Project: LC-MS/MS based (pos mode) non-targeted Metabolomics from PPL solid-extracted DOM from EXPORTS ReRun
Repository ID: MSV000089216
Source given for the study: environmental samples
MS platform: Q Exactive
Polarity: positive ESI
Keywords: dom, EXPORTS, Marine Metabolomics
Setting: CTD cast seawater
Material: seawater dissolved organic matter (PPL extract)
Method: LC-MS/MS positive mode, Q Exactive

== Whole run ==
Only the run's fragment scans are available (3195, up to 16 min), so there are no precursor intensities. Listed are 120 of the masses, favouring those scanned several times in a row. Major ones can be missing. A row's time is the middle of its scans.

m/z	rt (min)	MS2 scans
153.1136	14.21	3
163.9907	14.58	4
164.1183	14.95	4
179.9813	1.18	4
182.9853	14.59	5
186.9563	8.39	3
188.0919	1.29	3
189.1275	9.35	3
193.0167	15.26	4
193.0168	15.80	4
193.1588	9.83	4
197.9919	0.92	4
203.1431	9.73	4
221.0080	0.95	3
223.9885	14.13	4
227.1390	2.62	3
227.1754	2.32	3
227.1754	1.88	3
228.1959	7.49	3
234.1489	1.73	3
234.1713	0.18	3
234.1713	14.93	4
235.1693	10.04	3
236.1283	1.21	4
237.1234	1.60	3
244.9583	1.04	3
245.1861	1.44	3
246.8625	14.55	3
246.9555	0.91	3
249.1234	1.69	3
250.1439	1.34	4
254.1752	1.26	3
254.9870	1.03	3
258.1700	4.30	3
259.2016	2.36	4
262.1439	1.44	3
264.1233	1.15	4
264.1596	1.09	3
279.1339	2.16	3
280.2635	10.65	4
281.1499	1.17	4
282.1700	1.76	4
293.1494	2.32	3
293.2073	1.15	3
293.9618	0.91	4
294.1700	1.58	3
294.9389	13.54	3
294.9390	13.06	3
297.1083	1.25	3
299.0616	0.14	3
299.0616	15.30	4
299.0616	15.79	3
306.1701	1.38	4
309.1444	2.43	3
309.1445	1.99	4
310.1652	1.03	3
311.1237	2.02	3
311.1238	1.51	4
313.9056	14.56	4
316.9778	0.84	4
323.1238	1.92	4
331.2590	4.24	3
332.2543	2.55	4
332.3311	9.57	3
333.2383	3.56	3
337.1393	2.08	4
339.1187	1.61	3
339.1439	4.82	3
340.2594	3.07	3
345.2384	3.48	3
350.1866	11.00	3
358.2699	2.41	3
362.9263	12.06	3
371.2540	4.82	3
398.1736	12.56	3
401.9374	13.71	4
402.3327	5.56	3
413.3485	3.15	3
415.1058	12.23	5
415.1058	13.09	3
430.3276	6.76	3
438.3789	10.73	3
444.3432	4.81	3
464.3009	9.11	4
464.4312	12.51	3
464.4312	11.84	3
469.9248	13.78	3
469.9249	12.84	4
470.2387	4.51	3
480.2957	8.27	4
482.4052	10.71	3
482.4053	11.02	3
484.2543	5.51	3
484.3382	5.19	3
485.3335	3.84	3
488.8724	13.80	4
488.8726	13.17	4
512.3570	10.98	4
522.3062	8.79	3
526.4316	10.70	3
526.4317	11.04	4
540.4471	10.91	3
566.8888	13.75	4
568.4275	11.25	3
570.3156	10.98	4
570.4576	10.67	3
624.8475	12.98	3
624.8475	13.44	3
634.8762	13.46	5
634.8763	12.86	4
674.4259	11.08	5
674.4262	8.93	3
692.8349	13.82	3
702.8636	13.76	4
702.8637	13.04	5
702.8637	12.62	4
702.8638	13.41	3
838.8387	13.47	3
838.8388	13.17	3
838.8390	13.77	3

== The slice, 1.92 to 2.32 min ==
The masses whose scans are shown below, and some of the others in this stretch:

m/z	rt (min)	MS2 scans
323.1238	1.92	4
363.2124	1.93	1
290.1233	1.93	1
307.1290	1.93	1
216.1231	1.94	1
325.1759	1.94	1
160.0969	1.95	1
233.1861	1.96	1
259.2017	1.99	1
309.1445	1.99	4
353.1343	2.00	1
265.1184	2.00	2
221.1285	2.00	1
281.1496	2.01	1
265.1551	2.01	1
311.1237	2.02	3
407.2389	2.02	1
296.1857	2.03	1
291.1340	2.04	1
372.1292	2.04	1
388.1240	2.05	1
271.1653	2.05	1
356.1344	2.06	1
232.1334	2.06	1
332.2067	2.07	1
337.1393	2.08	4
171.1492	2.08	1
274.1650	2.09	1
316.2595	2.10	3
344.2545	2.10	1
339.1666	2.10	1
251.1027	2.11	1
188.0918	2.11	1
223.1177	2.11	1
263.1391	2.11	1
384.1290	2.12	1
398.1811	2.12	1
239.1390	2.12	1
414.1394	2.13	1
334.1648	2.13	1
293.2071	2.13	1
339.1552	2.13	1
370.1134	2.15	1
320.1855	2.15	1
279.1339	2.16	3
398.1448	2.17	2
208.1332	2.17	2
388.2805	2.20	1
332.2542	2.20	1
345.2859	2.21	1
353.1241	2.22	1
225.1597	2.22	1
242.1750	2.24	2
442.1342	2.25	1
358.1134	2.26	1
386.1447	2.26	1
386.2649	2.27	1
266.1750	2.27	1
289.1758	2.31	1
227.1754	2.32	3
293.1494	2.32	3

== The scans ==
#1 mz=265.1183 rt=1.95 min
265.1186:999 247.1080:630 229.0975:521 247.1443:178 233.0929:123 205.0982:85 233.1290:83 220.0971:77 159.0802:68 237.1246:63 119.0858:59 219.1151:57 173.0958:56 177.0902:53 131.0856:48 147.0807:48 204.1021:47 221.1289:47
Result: The ion is C13H17N2O4+.
Fragment ions:
- 265.1186 precursor
- 247.1080 C13H15N2O3+ (loss of H2O)
- 237.1246 C12H17N2O3+ (loss of CO)
- 233.0929 C12H13N2O3+ (loss of CH4O)
- 229.0975 C13H13N2O2+ (loss of 2 H2O)
- 221.1289 C12H17N2O2+ (loss of CO2)
- 220.0971 C12H14NO3+ (loss of CH3NO)
- 205.0982 C11H13N2O2+ (loss of C2H4O2)
- 204.1021 C12H14NO2+ (loss of CH3NO2)
- 173.0958 C12H13O+ (loss of CH4N2O3)
- 159.0802 C11H11O+
- 147.0807 C10H11O+
- 131.0856 C10H11+
- 119.0858 C9H11+

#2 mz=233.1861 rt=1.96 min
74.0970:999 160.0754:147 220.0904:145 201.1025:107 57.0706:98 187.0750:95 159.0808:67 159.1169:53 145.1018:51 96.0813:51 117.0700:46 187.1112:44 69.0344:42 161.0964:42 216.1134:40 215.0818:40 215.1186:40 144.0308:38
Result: By mass alone: 74.0970 C4H12N+. No confident formula. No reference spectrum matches.

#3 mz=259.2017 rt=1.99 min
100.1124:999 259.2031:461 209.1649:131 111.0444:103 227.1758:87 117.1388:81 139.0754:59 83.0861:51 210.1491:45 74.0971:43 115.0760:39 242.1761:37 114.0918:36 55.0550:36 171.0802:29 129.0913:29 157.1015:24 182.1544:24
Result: Ion C13H27N2O3+, likely [M+H]+ of C13H26N2O3; structure open.
Possible structures for C13H26N2O3 [M+H]+ (probability):
- methyl 6-(6-aminohexylamino)-6-oxohexanoate, COC(=O)CCCCC(=O)NCCCCCCN (45%)
- 7-(6-aminohexylamino)-7-oxoheptanoic acid, NCCCCCCNC(=O)CCCCCC(=O)O (18%)
- not listed (37%)
Fragment ions:
- 259.2031 precursor
- 227.1758 C12H23N2O2+ (loss of CH4O)
- 210.1491 C12H20NO2+
- 209.1649 C12H21N2O+
- 139.0754 C8H11O2+
- 117.1388 C6H17N2+
- 111.0444 C6H7O2+
- 100.1124 C6H14N+
- 83.0861 C6H11+
- 74.0971 C4H12N+

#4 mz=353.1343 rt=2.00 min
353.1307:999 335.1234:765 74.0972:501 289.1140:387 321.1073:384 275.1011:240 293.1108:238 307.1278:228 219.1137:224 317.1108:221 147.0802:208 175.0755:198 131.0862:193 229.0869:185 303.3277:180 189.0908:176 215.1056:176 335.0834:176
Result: The ion is C16H21N2O7+. Another ion of the same compound would help confirm this.

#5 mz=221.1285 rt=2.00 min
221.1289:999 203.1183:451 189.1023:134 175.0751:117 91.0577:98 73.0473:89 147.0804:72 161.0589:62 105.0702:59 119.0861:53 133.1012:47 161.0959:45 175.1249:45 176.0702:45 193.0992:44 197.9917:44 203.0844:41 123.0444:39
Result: Ion C12H17N2O2+, likely [M+H]+ of C12H16N2O2; structure open.
Fragment ions:
- 221.1289 precursor
- 203.1183 C12H15N2O+ (loss of H2O)
- 189.1023 C11H13N2O+ (loss of CH4O)
- 176.0702 C10H10NO2+ (loss of C2H7N)
- 175.0751 C11H11O2+ (loss of CH6N2)
- 161.0959 C11H13O+ (loss of CH4N2O)
- 147.0804 C10H11O+ (loss of C2H6N2O)
- 133.1012 C10H13+ (loss of C2H4N2O2)
- 123.0444 C7H7O2+ (loss of C5H10N2)
- 119.0861 C9H11+
- 105.0702 C8H9+

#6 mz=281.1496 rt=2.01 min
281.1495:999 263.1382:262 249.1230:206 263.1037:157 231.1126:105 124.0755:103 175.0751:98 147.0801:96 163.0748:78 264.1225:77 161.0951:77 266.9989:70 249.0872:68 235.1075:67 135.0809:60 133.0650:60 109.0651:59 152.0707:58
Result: Best ion formula, uncertain: C14H21N2O4+. A better scan would help confirm this.

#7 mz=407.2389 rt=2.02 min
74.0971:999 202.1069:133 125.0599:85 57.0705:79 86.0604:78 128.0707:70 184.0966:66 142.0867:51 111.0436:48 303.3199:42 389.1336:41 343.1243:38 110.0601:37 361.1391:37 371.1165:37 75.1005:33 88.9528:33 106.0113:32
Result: By mass alone: 142.0867 C7H12NO2+, 128.0707 C6H10NO2+, 125.0599 C7H9O2+, 86.0604 C4H8NO+, 74.0971 C4H12N+, 57.0705 C4H9+. Candidate ion formulas, none certain: C18H35N2O8+, score 0.23. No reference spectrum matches.

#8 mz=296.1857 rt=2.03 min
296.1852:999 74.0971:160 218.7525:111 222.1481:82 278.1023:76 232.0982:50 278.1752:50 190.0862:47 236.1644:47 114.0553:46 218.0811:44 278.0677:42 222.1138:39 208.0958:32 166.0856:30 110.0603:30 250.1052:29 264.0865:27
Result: Ion C16H26NO4+, likely [M+H]+ of C16H25NO4; structure open.

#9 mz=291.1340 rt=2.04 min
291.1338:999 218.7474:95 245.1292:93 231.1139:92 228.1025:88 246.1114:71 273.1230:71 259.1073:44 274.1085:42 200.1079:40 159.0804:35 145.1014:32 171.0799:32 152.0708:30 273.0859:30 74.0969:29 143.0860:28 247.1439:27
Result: The ion is C15H19N2O4+.
Fragment ions:
- 291.1338 precursor
- 274.1085 C15H16NO4+ (loss of NH3)
- 247.1439 C14H19N2O2+ (loss of CO2)
- 245.1292 C14H17N2O2+ (loss of CH2O2)
- 231.1139 C13H15N2O2+ (loss of C2H4O2)
- 228.1025 C14H14NO2+ (loss of CH5NO2)
- 200.1079 C13H14NO+ (loss of C2H5NO3)
- 159.0804 C11H11O+
- 152.0708 C8H10NO2+
- 145.1014 C11H13+
- 143.0860 C11H11+
- 74.0969 C4H12N+

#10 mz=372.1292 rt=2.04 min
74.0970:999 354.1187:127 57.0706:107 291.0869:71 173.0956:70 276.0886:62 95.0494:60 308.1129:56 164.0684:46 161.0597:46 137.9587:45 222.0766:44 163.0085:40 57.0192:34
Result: Best ion formula, uncertain: C16H22NO9+. A better scan would help confirm this.
Fragment ions:
- 354.1187 C16H20NO8+ (loss of H2O)
- 308.1129 C15H18NO6+ (loss of CH2O2 + H2O)
- 291.0869 C15H15O6+
- 222.0766 C11H12NO4+
- 173.0956 C12H13O+
- 161.0597 C10H9O2+
- 95.0494 C6H7O+
- 57.0706 C4H9+

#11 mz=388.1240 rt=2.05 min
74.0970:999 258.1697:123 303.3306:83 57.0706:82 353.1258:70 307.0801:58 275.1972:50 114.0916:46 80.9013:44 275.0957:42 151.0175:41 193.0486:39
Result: Best ion formula, uncertain: C16H22NO10+. Another ion of the same compound would help confirm this.
Fragment ions:
- 114.0916 C6H12NO+
- 74.0970 C4H12N+
- 57.0706 C4H9+

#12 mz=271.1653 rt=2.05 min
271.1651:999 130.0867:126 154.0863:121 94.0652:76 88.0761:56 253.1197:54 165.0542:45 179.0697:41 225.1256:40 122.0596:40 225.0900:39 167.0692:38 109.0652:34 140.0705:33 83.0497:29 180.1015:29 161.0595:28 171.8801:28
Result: Best ion formula, uncertain: C13H23N2O4+. Another ion of the same compound would help confirm this.
Fragment ions:
- 271.1651 precursor
- 180.1015 C10H14NO2+ (loss of C3H9NO2)
- 161.0595 C10H9O2+
- 154.0863 C8H12NO2+
- 140.0705 C7H10NO2+
- 130.0867 C6H12NO2+
- 122.0596 C7H8NO+
- 109.0652 C7H9O+
- 94.0652 C6H8N+
- 88.0761 C4H10NO+
- 83.0497 C5H7O+

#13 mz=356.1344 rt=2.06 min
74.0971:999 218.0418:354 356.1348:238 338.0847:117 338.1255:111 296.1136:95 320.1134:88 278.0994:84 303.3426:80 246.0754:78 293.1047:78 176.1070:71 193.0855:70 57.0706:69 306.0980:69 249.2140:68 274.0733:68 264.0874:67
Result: Best ion formula, uncertain: C16H22NO8+. A better scan would help confirm this.
Fragment ions:
- 356.1348 precursor
- 320.1134 C16H18NO6+ (loss of 2 H2O)
- 306.0980 C15H16NO6+
- 296.1136 C14H18NO6+ (loss of C2H4O2)
- 264.0874 C13H14NO5+ (loss of C3H8O3)
- 218.0418 C8H10O7+•
- 176.1070 C11H14NO+
- 74.0971 C4H12N+
- 57.0706 C4H9+

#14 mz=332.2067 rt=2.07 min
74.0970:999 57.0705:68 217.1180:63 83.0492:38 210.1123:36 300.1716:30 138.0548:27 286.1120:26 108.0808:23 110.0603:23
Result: Candidate ion formulas, none certain: C16H30NO6+, score 0.73. Assuming C16H30NO6+: fragments: 74.0970 C4H12N+, 57.0705 C4H9+. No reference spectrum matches.

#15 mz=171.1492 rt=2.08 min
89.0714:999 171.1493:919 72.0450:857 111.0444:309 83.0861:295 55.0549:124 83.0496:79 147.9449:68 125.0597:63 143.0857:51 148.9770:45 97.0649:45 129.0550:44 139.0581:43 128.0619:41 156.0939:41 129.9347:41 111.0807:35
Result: Ion C9H19N2O+, likely [M+H]+ of C9H18N2O; structure open.
Possible structures for C9H18N2O [M+H]+ (probability):
- 3-Cyclohexyl-1,1-dimethylurea, CN(C)C(=O)NC1CCCCC1 (20%)
- not listed (80%)
Fragment ions:
- 171.1493 precursor
- 97.0649 C6H9O+ (loss of C3H10N2)
- 89.0714 C3H9N2O+ (loss of C6H10)
- 83.0861 C6H11+ (loss of C3H8N2O)
- 83.0496 C5H7O+ (loss of C4H12N2)
- 72.0450 C3H6NO+ (loss of C6H13N)
- 55.0549 C4H7+

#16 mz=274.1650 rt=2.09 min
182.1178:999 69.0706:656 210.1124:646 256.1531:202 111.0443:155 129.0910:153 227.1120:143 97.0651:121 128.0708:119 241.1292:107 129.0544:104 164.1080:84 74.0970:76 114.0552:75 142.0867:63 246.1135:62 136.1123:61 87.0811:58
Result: Best ion formula, uncertain: C13H24NO5+.
Possible structures for C13H23NO5 [M+H]+ (probability):
- CCOC(=O)CC(=O)CN(C)CC1(O)CCOCC1 (7%)
- CCOC(=O)C(CCO)N1CC(CCCO)CC1=O (in silico) (4%)
- COC(=O)C(C)=C(OCC(O)CO)N1CCCCC1 (4%)
- not listed (85%)
Fragment ions:
- 210.1124 C11H16NO3+
- 182.1178 C10H16NO2+ (loss of C3H8O3)
- 164.1080 C10H14NO+
- 142.0867 C7H12NO2+
- 136.1123 C9H14N+
- 129.0910 C7H13O2+
- 129.0544 C6H9O3+
- 128.0708 C6H10NO2+
- 114.0552 C5H8NO2+
- 111.0443 C6H7O2+
- 97.0651 C6H9O+
- 87.0811 C5H11O+
- 74.0970 C4H12N+
- 69.0706 C5H9+

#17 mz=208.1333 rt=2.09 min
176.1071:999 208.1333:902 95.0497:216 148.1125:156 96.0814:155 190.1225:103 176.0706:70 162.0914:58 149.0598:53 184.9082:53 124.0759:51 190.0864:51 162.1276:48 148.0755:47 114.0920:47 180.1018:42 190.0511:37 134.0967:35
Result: The ion is C12H18NO2+.
Fragment ions:
- 208.1333 precursor
- 190.1225 C12H16NO+ (loss of H2O)
- 180.1018 C10H14NO2+ (loss of C2H4)
- 176.1071 C11H14NO+ (loss of CH4O)
- 162.1276 C11H16N+ (loss of CH2O2)
- 162.0914 C10H12NO+ (loss of C2H6O)
- 149.0598 C9H9O2+ (loss of C3H9N)
- 148.1125 C10H14N+ (loss of C2H4O2)
- 148.0755 C9H10NO+ (loss of C3H8O)
- 124.0759 C7H10NO+ (loss of C5H8O)
- 114.0920 C6H12NO+ (loss of C6H6O)
- 96.0814 C6H10N+
- 95.0497 C6H7O+

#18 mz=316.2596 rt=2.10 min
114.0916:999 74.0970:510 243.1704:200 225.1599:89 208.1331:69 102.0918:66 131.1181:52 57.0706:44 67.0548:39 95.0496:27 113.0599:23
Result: Candidate ion formulas, none certain: C16H34N3O3+, score 0.83. Top candidate: [M+H]+ of C16H33N3O3. Assuming C16H34N3O3+: peaks explained: 243.1704 C12H23N2O3+, 131.1181 C6H15N2O+, 114.0916 C6H12NO+, 102.0918 C5H12NO+, 74.0970 C4H12N+, 57.0706 C4H9+. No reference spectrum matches.

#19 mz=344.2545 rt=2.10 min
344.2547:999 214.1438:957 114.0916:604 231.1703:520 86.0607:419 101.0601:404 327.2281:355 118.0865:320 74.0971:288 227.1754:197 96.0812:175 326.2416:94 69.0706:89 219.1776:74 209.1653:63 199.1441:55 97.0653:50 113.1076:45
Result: Ion C17H34N3O4+, likely [M+H]+ of C17H33N3O4; structure open.
Possible structures for C17H33N3O4 [M+H]+ (probability):
- NCCCCCC(=O)NCCCCCC(=O)NCCCCC(=O)O (in silico) (14%)
- CC(C)C(NC(=O)CCCCCNC(=O)CCCCCN)C(=O)O (in silico) (3%)
- not listed (83%)
Fragment ions:
- 344.2547 precursor
- 327.2281 C17H31N2O4+ (loss of NH3)
- 231.1703 C11H23N2O3+
- 227.1754 C12H23N2O2+
- 214.1438 C11H20NO3+
- 209.1653 C12H21N2O+
- 199.1441 C10H19N2O2+
- 118.0865 C5H12NO2+
- 114.0916 C6H12NO+
- 113.1076 C6H13N2+
- 101.0601 C5H9O2+
- 97.0653 C6H9O+
- 96.0812 C6H10N+
- 86.0607 C4H8NO+
- 74.0971 C4H12N+
- 69.0706 C5H9+

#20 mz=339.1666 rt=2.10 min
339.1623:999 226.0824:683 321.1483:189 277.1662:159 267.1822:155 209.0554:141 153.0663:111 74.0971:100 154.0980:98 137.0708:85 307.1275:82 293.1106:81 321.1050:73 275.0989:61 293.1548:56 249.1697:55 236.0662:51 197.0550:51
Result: By mass alone: 154.0980 C7H12N3O+, 153.0663 C7H9N2O2+, 74.0971 C4H12N+. Candidate ion formulas, none certain: C15H23N4O5+, score 0.12. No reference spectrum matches.

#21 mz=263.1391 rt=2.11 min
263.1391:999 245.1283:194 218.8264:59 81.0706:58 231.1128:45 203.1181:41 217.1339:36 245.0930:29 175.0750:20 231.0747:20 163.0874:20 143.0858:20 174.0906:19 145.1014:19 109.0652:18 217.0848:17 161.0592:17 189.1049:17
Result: Ion C14H19N2O3+, likely [M+H]+ of C14H18N2O3; structure open.
Fragment ions:
- 263.1391 precursor
- 245.1283 C14H17N2O2+ (loss of H2O)
- 231.1128 C13H15N2O2+ (loss of CH4O)
- 217.1339 C13H17N2O+ (loss of CH2O2)
- 203.1181 C12H15N2O+ (loss of C2H4O2)
- 175.0750 C11H11O2+ (loss of C3H8N2O)
- 163.0874 C9H11N2O+
- 161.0592 C10H9O2+
- 145.1014 C11H13+
- 143.0858 C11H11+
- 109.0652 C7H9O+
- 81.0706 C6H9+

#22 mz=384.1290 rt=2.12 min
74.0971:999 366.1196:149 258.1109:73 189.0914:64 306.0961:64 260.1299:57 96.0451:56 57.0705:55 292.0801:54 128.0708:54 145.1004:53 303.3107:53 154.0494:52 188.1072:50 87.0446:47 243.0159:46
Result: Best ion formula, uncertain: C17H22NO9+. A better scan would help confirm this.
Fragment ions:
- 366.1196 C17H20NO8+ (loss of H2O)
- 189.0914 C12H13O2+
- 188.1072 C12H14NO+
- 154.0494 C7H8NO3+
- 128.0708 C6H10NO2+
- 96.0451 C5H6NO+
- 87.0446 C4H7O2+
- 74.0971 C4H12N+
- 57.0705 C4H9+

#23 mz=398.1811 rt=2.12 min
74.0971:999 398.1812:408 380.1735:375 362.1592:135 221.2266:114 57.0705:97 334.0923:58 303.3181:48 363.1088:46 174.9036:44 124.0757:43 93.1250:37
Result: By mass alone: 74.0971 C4H12N+, 57.0705 C4H9+. Candidate ion formulas, none certain: C20H32NO3S2+, score 0.32. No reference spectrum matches.

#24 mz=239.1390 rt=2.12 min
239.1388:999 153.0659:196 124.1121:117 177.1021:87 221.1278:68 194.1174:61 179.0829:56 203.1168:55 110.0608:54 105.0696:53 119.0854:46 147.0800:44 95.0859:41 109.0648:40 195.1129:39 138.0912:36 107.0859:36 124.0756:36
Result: Best ion formula, uncertain: C12H19N2O3+.
Fragment ions:
- 239.1388 precursor
- 195.1129 C10H15N2O2+ (loss of C2H4O)
- 194.1174 C11H16NO2+ (loss of CH3NO)
- 179.0829 C9H11N2O2+ (loss of C3H8O)
- 177.1021 C10H13N2O+ (loss of C2H6O2)
- 153.0659 C7H9N2O2+ (loss of C5H10O)
- 147.0800 C10H11O+ (loss of C2H8N2O2)
- 138.0912 C8H12NO+
- 124.1121 C8H14N+
- 124.0756 C7H10NO+
- 119.0854 C9H11+
- 110.0608 C6H8NO+
- 109.0648 C7H9O+
- 107.0859 C8H11+
- 105.0696 C8H9+
- 95.0859 C7H11+

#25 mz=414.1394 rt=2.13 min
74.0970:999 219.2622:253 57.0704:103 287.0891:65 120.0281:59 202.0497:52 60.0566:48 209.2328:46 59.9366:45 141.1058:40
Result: By mass alone: 74.0970 C4H12N+, 57.0704 C4H9+. No confident formula. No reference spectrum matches.

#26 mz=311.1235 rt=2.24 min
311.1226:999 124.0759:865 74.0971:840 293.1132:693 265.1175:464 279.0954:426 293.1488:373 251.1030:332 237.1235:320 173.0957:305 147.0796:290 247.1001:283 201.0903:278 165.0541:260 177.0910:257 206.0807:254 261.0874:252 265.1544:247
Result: The ion is C14H19N2O6+. A better scan would help confirm this.
Fragment ions:
- 311.1226 precursor
- 293.1132 C14H17N2O5+ (loss of H2O)
- 261.0874 C13H13N2O4+
- 251.1030 C12H15N2O4+ (loss of C2H4O2)
- 237.1235 C12H17N2O3+ (loss of C2H2O3)
- 177.0910 C11H13O2+
- 173.0957 C12H13O+
- 165.0541 C9H9O3+
- 124.0759 C7H10NO+
- 74.0971 C4H12N+

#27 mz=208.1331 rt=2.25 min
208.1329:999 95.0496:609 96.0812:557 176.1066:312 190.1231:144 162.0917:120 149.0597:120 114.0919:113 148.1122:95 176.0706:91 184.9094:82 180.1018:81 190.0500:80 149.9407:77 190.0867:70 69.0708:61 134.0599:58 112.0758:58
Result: The ion is C12H18NO2+.
Fragment ions:
- 208.1329 precursor
- 190.1231 C12H16NO+ (loss of H2O)
- 180.1018 C10H14NO2+ (loss of C2H4)
- 176.1066 C11H14NO+ (loss of CH4O)
- 162.0917 C10H12NO+ (loss of C2H6O)
- 149.0597 C9H9O2+ (loss of C3H9N)
- 148.1122 C10H14N+ (loss of C2H4O2)
- 134.0599 C8H8NO+ (loss of C4H10O)
- 114.0919 C6H12NO+ (loss of C6H6O)
- 112.0758 C6H10NO+ (loss of C6H8O)
- 96.0812 C6H10N+
- 95.0496 C6H7O+
- 69.0708 C5H9+

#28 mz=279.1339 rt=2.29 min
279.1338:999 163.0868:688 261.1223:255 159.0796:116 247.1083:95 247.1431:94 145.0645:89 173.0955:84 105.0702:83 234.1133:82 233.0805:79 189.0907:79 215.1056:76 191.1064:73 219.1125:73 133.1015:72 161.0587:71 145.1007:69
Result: Best ion formula, uncertain: C14H19N2O4+.
Fragment ions:
- 279.1338 precursor
- 247.1083 C13H15N2O3+ (loss of CH4O)
- 234.1133 C13H16NO3+ (loss of CH3NO)
- 219.1125 C12H15N2O2+ (loss of C2H4O2)
- 191.1064 C12H15O2+ (loss of C2H4N2O2)
- 189.0907 C12H13O2+ (loss of C2H6N2O2)
- 163.0868 C9H11N2O+
- 145.1007 C11H13+
- 145.0645 C10H9O+
- 133.1015 C10H13+
- 105.0702 C8H9+

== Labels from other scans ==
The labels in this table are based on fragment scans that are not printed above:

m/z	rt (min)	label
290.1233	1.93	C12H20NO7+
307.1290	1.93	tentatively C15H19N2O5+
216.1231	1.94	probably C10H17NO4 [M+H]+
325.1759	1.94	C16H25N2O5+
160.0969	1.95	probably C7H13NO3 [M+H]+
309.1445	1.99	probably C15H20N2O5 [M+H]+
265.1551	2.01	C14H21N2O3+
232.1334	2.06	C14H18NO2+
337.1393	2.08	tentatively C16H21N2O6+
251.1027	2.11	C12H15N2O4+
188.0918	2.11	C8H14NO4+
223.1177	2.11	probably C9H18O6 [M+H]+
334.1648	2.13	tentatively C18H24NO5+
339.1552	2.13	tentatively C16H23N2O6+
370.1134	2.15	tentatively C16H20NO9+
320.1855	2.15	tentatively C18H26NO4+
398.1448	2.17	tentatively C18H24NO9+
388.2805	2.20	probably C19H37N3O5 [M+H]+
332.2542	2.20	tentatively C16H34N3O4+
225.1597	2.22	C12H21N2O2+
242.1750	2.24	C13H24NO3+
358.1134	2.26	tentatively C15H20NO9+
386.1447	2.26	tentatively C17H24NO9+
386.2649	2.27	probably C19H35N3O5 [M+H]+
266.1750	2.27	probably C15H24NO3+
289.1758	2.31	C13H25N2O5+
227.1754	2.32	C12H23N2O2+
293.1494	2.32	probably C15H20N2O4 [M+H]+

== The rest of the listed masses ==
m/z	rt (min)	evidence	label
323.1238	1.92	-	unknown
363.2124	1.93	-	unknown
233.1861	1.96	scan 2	unknown
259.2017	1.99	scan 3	probably C13H26N2O3 [M+H]+
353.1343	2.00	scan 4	probably C16H21N2O7+
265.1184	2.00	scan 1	C13H17N2O4+
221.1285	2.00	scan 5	probably C12H16N2O2 [M+H]+
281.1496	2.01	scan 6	tentatively C14H21N2O4+
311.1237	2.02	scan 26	probably C14H19N2O6+
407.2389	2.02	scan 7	unknown
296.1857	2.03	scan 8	probably C16H25NO4 [M+H]+
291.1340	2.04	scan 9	C15H19N2O4+
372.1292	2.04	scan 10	tentatively C16H22NO9+
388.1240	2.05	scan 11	tentatively C16H22NO10+
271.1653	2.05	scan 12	tentatively C13H23N2O4+
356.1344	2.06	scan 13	tentatively C16H22NO8+
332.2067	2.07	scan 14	unknown
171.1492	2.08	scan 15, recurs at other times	probably C9H18N2O [M+H]+ (perhaps background, or a peak's tail)
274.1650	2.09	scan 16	tentatively C13H24NO5+
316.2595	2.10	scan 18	unknown
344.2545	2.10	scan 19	probably C17H33N3O4 [M+H]+
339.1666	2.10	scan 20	unknown
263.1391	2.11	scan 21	probably C14H18N2O3 [M+H]+
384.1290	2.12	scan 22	tentatively C17H22NO9+
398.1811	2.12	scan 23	unknown
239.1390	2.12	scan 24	tentatively C12H19N2O3+
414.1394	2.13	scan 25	unknown
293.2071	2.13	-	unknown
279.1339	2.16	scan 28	tentatively C14H19N2O4+
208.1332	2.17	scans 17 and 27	C12H18NO2+
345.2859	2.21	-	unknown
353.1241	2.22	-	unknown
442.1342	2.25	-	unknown